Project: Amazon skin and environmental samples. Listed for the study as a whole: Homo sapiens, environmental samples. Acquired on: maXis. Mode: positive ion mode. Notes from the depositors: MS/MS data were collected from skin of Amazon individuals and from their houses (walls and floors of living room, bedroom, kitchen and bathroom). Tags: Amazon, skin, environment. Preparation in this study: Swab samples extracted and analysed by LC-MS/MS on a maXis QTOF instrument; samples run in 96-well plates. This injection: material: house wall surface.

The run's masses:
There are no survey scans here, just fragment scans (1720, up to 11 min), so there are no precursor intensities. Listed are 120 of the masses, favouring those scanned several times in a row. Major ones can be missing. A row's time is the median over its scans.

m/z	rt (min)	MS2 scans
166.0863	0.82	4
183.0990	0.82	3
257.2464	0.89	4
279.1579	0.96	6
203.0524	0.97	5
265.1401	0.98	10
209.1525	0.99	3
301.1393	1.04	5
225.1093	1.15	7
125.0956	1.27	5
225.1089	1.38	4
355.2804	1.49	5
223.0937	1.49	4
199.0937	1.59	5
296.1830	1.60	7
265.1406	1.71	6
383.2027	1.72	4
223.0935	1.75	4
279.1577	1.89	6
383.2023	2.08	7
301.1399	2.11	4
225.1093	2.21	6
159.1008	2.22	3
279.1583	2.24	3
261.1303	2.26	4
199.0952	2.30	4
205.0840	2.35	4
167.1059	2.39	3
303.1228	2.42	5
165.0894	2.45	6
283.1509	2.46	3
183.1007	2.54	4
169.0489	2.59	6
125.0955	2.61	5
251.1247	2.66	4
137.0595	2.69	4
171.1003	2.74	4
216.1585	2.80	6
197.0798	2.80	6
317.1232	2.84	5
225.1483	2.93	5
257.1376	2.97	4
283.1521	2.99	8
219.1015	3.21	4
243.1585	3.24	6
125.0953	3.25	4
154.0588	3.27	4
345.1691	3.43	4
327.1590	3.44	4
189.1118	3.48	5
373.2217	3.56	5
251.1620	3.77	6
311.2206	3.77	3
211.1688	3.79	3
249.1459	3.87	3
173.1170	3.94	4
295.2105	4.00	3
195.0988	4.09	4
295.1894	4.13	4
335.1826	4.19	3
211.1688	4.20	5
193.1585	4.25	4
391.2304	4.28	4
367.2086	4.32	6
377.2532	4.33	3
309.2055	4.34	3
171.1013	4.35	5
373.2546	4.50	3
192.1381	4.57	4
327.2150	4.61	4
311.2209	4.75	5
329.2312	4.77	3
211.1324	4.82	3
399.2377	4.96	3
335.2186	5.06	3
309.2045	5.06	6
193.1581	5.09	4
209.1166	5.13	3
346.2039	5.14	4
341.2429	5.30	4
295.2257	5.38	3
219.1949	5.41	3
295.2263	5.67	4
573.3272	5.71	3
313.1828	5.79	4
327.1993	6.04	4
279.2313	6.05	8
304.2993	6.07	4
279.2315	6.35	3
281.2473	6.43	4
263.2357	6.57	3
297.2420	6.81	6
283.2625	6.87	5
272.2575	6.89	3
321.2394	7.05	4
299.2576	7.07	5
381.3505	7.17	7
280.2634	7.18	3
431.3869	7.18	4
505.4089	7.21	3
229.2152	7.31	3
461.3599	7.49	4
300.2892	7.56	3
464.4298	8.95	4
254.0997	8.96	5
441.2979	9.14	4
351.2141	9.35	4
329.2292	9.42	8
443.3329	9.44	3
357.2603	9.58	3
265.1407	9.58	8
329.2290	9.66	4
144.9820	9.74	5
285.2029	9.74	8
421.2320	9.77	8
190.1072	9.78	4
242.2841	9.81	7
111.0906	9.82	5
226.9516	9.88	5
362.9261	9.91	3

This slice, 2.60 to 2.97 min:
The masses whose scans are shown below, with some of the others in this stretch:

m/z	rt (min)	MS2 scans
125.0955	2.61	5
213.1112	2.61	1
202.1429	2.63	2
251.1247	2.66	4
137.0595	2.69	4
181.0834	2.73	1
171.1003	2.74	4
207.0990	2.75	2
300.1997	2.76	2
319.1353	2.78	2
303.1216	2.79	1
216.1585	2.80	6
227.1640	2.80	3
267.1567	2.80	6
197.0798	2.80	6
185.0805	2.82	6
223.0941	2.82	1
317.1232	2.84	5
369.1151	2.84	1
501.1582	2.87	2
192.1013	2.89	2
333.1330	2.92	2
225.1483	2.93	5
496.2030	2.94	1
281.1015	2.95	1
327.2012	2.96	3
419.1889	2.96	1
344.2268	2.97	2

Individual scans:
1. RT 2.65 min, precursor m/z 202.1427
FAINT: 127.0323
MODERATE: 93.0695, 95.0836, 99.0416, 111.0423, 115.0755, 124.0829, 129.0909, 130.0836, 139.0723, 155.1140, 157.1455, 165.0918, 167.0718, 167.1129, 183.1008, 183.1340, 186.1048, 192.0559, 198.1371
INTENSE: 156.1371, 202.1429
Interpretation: Best ion formula, uncertain: C10H20NO3+. A better scan would help confirm this. Much of the strong signal is not assigned to this ion.

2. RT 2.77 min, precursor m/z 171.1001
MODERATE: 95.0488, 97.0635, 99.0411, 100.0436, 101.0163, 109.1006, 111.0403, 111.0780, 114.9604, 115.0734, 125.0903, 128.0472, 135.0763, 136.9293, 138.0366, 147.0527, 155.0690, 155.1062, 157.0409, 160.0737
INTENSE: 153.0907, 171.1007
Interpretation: Losses from the precursor: C2H4O2 to 111.0780. Small ions: 109.1006 C8H13+. No confident formula. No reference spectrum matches.

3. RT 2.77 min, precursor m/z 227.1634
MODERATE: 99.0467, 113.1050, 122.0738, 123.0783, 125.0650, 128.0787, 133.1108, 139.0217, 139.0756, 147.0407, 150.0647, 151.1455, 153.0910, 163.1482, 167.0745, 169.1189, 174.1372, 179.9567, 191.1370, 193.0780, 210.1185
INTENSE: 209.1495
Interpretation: Ion formula C13H23O3+; adduct and structure open. A better scan would help confirm this. Much of the strong signal is not assigned to this ion.

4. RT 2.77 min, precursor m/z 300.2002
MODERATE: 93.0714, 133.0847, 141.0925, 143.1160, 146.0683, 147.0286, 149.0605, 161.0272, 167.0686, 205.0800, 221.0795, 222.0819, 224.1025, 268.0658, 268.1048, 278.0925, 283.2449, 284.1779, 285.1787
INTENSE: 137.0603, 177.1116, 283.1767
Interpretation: Best ion formula, uncertain: C12H30NO7+. A better scan would help confirm this. Much of the strong signal is not assigned to this ion.

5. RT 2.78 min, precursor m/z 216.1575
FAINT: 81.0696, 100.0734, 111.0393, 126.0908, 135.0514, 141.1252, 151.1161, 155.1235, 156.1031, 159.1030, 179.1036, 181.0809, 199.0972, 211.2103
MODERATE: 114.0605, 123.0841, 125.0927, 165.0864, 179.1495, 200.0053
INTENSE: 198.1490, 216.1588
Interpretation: Losses from the precursor: C2H5NO2 to 141.1252. Small ions: 81.0696 C6H9+. No confident formula. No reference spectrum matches.

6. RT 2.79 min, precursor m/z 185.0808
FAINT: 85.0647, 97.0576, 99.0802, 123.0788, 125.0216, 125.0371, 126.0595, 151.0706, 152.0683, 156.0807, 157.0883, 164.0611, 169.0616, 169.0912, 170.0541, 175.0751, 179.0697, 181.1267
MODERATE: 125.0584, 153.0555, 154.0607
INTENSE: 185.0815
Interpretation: C9H13O4+; most likely C9H12O4 as [M+H]+. No structure assigned.

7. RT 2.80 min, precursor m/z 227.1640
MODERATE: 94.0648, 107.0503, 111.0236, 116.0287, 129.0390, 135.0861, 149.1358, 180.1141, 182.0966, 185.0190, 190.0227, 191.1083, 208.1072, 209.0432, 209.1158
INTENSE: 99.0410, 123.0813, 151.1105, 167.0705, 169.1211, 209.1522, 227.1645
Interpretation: Ion formula C13H23O3+; adduct and structure open. Much of the strong signal is not assigned to this ion.

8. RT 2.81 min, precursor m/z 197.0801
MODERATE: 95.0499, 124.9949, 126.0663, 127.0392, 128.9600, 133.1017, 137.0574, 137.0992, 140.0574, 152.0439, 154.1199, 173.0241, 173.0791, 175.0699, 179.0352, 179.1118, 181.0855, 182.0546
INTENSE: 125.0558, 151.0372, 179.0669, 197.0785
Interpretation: Losses from the precursor: C2H6O to 151.0372. Small ions: 95.0499 C6H7O+. No confident formula. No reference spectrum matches.

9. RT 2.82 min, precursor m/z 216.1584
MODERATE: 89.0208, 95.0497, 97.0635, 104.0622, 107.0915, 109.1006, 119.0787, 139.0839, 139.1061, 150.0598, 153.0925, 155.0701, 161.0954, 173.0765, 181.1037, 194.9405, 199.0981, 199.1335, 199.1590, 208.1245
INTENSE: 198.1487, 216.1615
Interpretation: Losses from the precursor: H2O to 198.1487. Small ions: 109.1006 C8H13+. No confident formula. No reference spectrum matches.

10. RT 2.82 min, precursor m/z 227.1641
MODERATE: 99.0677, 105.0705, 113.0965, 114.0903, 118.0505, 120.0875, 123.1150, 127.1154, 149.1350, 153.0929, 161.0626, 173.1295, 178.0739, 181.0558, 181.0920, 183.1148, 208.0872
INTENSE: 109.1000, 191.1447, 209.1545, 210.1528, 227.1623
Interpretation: Small ions: 113.0965 C7H13O+. No confident formula. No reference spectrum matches.

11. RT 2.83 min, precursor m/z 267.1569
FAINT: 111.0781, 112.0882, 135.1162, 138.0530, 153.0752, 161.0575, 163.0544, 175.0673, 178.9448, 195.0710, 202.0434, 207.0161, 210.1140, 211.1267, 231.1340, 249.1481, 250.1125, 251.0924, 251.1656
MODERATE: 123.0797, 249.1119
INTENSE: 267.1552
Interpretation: Best ion formula, uncertain: C13H24NaO4+. A better scan would help confirm this.

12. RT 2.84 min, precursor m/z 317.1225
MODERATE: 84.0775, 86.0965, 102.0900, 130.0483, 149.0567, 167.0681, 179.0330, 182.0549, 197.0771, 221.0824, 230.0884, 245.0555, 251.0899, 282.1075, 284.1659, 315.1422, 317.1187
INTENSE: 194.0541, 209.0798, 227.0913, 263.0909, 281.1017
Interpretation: Losses from the precursor: 2 H2O to 281.1017, 3 H2O to 263.0909. Small ions: 86.0965 C5H12N+. Often a marker: 86.0965 (leucine or isoleucine immonium); isomers are possible. No confident formula. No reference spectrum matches.

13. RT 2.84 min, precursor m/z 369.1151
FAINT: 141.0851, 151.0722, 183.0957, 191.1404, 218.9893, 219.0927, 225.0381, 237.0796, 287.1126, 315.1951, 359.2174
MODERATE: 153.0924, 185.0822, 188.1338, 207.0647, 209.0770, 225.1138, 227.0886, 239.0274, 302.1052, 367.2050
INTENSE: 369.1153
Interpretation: Ion formula C15H22NaO9+; adduct and structure open. This ion alone may not settle the call.

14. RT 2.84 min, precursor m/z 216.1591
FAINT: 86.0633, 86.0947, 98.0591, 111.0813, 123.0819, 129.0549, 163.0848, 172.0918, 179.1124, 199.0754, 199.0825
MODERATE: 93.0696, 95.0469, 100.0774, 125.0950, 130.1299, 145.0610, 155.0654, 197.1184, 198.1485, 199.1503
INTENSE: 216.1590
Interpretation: C11H22NO3+; most likely C11H21NO3 as [M+H]+. No structure assigned.

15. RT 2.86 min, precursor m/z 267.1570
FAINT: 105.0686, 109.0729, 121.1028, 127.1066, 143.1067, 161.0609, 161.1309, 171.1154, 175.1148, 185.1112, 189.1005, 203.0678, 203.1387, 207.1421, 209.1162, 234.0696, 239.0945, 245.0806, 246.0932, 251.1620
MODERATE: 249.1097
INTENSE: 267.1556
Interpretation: Ion formula C13H24NaO4+; adduct and structure open. A better scan would help confirm this.

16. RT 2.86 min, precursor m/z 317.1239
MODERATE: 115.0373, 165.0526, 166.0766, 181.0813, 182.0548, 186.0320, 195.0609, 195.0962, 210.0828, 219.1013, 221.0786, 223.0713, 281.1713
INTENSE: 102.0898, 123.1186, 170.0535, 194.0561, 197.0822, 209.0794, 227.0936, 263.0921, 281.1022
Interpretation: Best ion formula, uncertain: C14H21O8+. A better scan would help confirm this.

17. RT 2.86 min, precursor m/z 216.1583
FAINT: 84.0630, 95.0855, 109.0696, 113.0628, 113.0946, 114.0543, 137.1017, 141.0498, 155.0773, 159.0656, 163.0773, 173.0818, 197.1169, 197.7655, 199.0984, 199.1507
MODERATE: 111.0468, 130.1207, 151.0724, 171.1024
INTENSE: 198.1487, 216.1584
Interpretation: Best ion formula, uncertain: C11H22NO3+. A better scan would help confirm this. Much of the strong signal is not assigned to this ion.

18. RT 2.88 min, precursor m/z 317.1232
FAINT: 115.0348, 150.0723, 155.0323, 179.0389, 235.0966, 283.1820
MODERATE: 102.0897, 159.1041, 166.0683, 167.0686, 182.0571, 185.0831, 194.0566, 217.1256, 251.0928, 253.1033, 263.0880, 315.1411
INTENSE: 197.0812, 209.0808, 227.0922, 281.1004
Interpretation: Best ion formula, uncertain: C14H21O8+.

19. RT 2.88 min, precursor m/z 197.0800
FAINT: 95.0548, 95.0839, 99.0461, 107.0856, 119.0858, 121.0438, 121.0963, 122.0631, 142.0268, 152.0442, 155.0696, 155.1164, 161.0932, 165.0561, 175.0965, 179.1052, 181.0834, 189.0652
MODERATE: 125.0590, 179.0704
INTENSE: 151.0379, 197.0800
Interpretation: Ion formula C10H13O4+; adduct and structure open. A better scan would help confirm this.

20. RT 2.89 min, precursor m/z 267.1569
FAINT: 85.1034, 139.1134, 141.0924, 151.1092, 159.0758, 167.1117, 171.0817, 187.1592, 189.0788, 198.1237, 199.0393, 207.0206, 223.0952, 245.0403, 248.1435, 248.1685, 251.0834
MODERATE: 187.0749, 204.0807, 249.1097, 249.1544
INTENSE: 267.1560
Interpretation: Best ion formula, uncertain: C13H24NaO4+. A better scan would help confirm this. Much of the strong signal is not assigned to this ion.

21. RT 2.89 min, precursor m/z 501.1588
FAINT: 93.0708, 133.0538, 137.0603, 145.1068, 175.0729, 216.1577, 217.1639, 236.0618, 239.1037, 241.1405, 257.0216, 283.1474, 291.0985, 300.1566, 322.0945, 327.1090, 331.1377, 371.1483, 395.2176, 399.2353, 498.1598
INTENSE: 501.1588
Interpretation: Best ion formula, uncertain: C20H30NaO13+. This ion alone may not settle the call.

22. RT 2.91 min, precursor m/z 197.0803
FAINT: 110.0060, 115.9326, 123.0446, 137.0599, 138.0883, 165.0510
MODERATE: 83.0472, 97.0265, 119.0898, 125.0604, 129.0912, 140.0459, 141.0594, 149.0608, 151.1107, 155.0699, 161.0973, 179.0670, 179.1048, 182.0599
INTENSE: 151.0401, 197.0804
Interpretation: Best ion formula, uncertain: C10H13O4+.

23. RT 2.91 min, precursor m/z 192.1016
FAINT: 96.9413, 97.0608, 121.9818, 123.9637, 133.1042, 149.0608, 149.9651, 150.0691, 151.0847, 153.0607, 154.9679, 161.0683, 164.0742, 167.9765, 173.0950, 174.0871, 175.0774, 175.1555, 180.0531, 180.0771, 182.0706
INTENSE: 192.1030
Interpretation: Best ion formula, uncertain: C11H14NO2+.

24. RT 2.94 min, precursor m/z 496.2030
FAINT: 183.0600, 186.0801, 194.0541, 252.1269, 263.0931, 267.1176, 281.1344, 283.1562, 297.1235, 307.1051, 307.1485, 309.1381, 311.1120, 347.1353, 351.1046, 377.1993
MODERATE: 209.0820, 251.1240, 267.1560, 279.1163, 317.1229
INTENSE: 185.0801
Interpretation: [M+NH4]+ of C20H30O13; probably Kelampayoside A, COc1cc(OC2OC(COC3OCC(O)(CO)C3O)C(O)C(O)C2O)cc(OC)c1OC or a near isomer. A better scan would help confirm this.
Possible structures for C20H30O13 [M+NH4]+ (probability):
0.40 Kelampayoside A, COc1cc(OC2OC(COC3OCC(O)(CO)C3O)C(O)C(O)C2O)cc(OC)c1OC
0.07 COc1cc(OC2OC(COC3OCC(O)C(O)C3O)C(O)C(O)C2O)cc(OC)c1OC
0.53 something else
Peaks:
185.0801: C9H13O4+
209.0820: C11H13O4+
263.0931: C14H15O5+
283.1562: C18H21NO2+•
317.1229: C14H21O8+
347.1353: C15H23O9+

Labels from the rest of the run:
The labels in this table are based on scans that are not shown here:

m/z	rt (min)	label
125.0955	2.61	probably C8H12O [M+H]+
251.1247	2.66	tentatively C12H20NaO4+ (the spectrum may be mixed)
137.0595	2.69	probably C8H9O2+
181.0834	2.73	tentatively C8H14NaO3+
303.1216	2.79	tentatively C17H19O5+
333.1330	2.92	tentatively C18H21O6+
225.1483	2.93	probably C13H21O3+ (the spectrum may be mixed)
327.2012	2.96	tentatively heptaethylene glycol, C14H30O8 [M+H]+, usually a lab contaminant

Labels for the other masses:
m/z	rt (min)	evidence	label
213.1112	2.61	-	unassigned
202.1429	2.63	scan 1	tentatively C10H20NO3+ (the spectrum may be mixed)
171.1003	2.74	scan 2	unassigned
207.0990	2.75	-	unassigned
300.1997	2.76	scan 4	tentatively C12H30NO7+ (the spectrum may be mixed)
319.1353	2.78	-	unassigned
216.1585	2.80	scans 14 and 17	probably C11H21NO3 [M+H]+
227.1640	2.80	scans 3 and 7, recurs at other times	probably C13H23O3+ (the spectrum may be mixed) (perhaps background, or a peak's tail)
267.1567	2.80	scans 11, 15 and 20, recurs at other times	tentatively C13H24NaO4+ (perhaps background, or a peak's tail)
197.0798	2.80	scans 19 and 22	probably C10H13O4+
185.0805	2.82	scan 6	probably C9H12O4 [M+H]+
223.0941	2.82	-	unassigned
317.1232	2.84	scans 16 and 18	tentatively C14H21O8+
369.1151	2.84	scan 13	probably C15H22NaO9+
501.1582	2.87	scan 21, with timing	probably [M+Na]+ of the molecule that gives 496.2030 (likely Kelampayoside A or an isomer)
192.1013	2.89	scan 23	tentatively C11H14NO2+
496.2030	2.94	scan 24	likely Kelampayoside A or an isomer, C20H30O13 [M+NH4]+
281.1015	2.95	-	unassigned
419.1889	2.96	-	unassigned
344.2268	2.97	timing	probably [M+NH4]+ of the molecule that gives 327.2012 (tentatively heptaethylene glycol), usually a lab contaminant

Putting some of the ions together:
- At 2.94 min, 2 masses probably come from one molecule, likely Kelampayoside A or an isomer (C20H30O13): 496.2030 [M+NH4]+ and 501.1582 [M+Na]+.
- At 2.96 min, 2 masses probably come from one molecule, tentatively heptaethylene glycol (C14H30O8), usually a lab contaminant: 327.2012 [M+H]+ and 344.2268 [M+NH4]+.